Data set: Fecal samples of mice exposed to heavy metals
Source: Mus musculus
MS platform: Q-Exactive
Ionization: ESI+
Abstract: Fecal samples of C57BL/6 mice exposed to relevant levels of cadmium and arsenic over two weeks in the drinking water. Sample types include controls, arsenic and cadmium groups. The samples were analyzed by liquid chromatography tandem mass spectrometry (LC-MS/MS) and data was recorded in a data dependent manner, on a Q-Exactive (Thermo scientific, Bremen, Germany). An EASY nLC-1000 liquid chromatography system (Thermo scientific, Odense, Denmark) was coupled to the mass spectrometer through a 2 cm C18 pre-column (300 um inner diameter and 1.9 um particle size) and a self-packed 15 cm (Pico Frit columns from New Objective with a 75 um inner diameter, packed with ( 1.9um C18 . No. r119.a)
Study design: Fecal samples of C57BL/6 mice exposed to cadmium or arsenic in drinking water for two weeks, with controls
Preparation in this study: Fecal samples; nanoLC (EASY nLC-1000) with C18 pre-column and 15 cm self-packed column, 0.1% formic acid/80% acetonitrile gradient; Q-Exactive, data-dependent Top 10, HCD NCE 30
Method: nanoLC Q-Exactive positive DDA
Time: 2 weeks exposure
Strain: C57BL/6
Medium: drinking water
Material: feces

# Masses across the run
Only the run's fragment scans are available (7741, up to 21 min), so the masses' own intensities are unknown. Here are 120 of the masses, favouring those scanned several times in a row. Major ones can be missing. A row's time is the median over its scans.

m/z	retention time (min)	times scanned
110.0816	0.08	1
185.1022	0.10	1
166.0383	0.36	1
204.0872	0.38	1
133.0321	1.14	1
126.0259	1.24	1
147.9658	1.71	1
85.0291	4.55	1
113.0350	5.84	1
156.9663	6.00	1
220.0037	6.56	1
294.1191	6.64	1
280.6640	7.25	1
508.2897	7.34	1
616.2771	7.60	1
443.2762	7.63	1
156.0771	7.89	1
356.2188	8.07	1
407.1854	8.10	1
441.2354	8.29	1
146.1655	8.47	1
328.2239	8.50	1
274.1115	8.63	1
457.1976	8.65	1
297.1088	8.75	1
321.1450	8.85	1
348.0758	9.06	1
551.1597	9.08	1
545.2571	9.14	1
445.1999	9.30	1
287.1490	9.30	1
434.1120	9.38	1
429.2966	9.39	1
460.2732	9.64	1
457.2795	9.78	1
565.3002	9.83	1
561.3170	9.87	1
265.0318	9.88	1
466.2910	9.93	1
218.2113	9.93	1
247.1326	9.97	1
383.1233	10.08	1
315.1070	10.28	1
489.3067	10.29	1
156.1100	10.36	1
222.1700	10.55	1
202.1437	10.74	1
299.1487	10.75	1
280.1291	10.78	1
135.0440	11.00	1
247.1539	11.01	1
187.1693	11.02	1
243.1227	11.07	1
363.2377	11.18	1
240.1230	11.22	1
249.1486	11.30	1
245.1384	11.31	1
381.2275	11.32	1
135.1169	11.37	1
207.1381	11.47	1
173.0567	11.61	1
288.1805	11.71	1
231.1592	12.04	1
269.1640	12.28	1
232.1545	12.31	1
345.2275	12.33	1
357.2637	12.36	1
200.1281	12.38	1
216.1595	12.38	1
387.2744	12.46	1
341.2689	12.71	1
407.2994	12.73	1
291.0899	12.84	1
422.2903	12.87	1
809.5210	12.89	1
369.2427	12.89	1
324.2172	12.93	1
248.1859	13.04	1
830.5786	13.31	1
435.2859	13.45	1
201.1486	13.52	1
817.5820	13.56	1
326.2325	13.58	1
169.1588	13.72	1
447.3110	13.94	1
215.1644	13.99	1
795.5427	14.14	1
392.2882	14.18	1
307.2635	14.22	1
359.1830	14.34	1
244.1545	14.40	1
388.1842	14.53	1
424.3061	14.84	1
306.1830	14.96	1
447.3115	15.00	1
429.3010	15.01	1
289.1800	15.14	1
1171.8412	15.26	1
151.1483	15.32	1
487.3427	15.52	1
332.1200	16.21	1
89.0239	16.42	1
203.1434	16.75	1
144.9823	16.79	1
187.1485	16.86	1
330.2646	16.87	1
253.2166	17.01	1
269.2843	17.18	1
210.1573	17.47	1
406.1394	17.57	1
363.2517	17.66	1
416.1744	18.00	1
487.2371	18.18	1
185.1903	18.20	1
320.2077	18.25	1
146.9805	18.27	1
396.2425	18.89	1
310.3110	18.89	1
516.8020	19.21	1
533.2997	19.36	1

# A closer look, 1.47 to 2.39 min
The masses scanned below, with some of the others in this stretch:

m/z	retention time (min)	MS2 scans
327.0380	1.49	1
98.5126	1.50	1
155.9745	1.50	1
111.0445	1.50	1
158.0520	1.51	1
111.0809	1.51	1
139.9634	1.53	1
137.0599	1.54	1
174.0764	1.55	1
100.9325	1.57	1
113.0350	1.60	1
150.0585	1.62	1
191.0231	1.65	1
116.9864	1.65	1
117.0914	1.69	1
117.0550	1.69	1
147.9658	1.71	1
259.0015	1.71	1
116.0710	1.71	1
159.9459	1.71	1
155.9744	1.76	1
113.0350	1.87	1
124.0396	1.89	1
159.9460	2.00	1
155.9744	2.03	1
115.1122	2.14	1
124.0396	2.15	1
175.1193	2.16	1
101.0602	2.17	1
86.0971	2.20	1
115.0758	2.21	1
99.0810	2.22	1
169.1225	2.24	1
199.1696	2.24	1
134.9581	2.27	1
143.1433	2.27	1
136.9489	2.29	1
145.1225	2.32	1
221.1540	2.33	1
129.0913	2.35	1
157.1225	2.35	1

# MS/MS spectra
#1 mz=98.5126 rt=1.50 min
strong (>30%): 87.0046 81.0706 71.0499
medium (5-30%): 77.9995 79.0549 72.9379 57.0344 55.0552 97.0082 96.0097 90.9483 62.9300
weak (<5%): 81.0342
Unknown.

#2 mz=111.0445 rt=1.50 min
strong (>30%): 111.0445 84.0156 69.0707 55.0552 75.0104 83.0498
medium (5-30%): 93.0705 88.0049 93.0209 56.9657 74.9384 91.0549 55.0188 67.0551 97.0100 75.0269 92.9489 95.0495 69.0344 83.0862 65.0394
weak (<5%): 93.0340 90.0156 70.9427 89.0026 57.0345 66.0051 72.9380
Precursor loses CO to 83.0498, CO2 to 67.0551. Best ion formula, uncertain: C6H7O2+. This scan alone may not settle the call. Much of the strong signal is not assigned to this ion.

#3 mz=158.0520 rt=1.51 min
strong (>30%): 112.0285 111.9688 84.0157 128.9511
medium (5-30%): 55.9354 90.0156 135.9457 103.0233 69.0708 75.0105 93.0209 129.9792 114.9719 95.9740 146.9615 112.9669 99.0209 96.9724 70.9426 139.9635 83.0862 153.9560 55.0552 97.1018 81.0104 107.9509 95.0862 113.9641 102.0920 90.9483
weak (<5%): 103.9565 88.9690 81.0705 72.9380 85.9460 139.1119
Small ions: 83.0862 C6H11+.

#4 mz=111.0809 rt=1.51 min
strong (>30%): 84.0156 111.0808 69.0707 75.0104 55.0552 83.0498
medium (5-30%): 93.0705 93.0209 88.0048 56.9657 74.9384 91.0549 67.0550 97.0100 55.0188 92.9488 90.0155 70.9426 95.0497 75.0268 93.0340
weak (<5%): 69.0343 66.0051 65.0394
Precursor loses H2O to 93.0705, C2H4 to 83.0498, C2H2O to 69.0707, C4H8 to 55.0188. Ion C7H11O+, likely [M+H]+ of C7H10O; structure open.

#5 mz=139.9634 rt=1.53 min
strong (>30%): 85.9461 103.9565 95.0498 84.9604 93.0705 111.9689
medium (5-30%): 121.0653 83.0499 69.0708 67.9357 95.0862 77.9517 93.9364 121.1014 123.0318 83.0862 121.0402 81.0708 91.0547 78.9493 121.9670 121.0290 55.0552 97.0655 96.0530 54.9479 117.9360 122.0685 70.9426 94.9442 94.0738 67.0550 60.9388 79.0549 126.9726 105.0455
Precursor loses CO to 111.9689.

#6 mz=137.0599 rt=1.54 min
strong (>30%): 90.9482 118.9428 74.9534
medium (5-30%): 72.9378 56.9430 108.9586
Likely inorganic or metal-containing ion. Estimated probability 0.80.

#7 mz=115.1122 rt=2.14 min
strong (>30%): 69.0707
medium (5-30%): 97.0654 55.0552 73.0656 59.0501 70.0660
Ion C7H15O+, likely [M+H]+ of C7H14O; structure open. Estimated probability 0.94. Class: Organooxygen compounds.

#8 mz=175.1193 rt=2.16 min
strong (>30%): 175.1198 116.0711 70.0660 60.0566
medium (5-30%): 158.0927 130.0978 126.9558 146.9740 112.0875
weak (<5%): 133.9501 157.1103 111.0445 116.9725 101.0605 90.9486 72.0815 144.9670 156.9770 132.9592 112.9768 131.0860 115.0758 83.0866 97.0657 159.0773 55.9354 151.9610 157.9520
C6H14N4O2, [M+H]+: Arginine or an isomer (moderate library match). N=C(N)NCCCC(N)C(=O)O. (Carboxylic acids and derivatives)

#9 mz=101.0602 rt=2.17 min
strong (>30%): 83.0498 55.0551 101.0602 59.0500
Ion formula C5H9O2+; adduct and structure open. Estimated probability 1.00. Class: Lactones.

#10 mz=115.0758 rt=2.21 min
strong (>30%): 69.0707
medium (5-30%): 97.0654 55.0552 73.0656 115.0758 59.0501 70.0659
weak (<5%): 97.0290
Ion C6H11O2+, likely [M+H]+ of C6H10O2; structure open. Estimated probability 0.99.

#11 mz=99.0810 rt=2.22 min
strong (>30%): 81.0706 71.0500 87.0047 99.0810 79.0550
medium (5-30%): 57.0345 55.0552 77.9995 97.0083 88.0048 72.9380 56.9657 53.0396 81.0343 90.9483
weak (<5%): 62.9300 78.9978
Ion formula C6H11O+; adduct and structure open. Estimated probability 0.92.

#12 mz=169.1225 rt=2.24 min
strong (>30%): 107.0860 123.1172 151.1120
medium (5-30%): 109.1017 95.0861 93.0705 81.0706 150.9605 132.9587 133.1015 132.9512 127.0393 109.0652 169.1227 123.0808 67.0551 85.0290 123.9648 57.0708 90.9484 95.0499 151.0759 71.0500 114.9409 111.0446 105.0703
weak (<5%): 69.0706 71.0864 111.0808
Ion C10H17O2+, likely [M+H]+ of C10H16O2; structure open. Estimated probability 0.98.

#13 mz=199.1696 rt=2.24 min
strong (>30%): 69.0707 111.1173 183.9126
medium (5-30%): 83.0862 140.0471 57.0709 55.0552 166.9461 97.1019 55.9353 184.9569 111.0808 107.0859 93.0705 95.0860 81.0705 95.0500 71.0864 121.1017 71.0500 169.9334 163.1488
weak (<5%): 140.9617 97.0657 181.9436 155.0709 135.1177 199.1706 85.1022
Ion C12H23O2+, likely [M+H]+ of C12H22O2; structure open. Estimated probability 0.94.

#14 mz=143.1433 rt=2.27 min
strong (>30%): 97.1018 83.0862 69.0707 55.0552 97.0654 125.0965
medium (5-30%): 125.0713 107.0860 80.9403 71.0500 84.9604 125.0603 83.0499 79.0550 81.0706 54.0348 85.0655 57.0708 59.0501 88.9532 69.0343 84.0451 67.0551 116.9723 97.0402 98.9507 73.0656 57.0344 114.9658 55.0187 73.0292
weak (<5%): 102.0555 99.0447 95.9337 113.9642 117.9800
Ion C9H19O+, likely [M+H]+ of C9H18O; structure open. Estimated probability 0.99.

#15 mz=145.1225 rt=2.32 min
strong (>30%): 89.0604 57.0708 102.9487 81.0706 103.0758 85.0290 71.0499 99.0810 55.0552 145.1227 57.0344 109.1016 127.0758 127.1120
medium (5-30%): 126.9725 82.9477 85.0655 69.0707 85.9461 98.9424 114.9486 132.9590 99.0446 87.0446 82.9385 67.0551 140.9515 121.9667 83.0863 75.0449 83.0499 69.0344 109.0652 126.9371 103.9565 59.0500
Ion formula C8H17O2+; adduct and structure open. Estimated probability 1.00.

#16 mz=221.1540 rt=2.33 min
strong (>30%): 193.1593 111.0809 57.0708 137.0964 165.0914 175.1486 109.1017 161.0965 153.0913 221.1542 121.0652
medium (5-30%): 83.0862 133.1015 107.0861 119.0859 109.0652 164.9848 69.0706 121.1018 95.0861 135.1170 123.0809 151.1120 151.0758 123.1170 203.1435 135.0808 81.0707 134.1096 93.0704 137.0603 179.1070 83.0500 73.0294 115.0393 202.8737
Ion formula C14H21O2+; adduct and structure open. Estimated probability 1.00.

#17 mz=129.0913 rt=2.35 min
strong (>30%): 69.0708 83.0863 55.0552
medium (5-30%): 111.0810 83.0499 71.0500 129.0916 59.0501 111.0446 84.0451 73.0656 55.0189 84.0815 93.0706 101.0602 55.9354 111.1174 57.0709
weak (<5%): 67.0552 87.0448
Ion C7H13O2+, likely [M+H]+ of C7H12O2; structure open. Estimated probability 0.90.

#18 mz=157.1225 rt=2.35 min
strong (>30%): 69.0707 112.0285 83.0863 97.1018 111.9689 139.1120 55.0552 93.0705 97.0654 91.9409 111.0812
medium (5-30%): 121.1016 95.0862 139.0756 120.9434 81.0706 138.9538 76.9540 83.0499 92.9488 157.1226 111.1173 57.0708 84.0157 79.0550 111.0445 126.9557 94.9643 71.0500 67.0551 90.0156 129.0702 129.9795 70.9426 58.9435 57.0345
Ion C9H17O2+, likely [M+H]+ of C9H16O2; structure open. Estimated probability 0.99.
Possible structures for C9H16O2 [M+H]+ (probability): 6% Hept-trans-2-en-1-yl acetate, CCCCC=CCOC(C)=O; 5% hex-2-en-1-yl propanoate, CCCC=CCOC(=O)CC; 5% Delta-nonalactone, CCCCC1CCCC(=O)O1; 3% Allyl hexanoate, C=CCOC(=O)CCCCC; 81% other

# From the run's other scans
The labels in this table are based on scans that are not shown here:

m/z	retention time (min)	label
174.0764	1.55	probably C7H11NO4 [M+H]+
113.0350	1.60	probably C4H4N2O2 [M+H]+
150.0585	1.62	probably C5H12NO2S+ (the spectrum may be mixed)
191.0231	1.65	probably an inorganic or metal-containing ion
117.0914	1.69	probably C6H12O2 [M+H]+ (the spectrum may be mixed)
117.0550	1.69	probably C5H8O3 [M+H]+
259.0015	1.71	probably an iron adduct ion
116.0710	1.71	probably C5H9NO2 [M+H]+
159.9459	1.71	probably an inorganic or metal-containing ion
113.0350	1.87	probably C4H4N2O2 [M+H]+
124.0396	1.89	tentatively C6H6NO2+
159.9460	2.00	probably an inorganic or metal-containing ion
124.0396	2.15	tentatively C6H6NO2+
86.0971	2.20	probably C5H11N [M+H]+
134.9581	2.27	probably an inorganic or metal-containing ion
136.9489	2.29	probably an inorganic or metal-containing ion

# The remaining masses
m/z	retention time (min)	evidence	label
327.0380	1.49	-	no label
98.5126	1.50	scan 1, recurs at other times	no label (perhaps background, or a peak's tail)
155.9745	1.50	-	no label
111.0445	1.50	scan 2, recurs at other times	tentatively C6H7O2+ (the spectrum may be mixed) (perhaps background, or a peak's tail)
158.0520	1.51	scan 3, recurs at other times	no label (perhaps background, or a peak's tail)
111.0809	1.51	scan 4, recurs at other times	probably C7H10O [M+H]+ (perhaps background, or a peak's tail)
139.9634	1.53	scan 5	no label
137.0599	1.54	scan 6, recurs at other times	probably an inorganic or metal-containing ion (perhaps background, or a peak's tail)
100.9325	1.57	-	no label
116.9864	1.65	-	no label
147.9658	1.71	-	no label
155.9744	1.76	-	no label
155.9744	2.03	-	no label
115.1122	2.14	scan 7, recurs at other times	probably C7H14O [M+H]+ (perhaps background, or a peak's tail)
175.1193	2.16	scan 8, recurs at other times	tentatively Arginine or an isomer, C6H14N4O2 [M+H]+ (perhaps background, or a peak's tail)
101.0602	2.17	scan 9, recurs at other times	C5H9O2+ (perhaps background, or a peak's tail)
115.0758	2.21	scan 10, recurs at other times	probably C6H10O2 [M+H]+ (perhaps background, or a peak's tail)
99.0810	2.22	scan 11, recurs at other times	C6H11O+ (perhaps background, or a peak's tail)
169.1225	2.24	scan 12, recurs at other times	probably C10H16O2 [M+H]+ (perhaps background, or a peak's tail)
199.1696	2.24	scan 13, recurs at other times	probably C12H22O2 [M+H]+ (perhaps background, or a peak's tail)
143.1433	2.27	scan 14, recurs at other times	probably C9H18O [M+H]+ (perhaps background, or a peak's tail)
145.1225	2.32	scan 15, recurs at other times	C8H17O2+ (perhaps background, or a peak's tail)
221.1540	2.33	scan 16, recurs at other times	C14H21O2+ (perhaps background, or a peak's tail)
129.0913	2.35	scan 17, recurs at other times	probably C7H12O2 [M+H]+ (perhaps background, or a peak's tail)
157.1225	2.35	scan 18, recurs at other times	probably C9H16O2 [M+H]+ (perhaps background, or a peak's tail)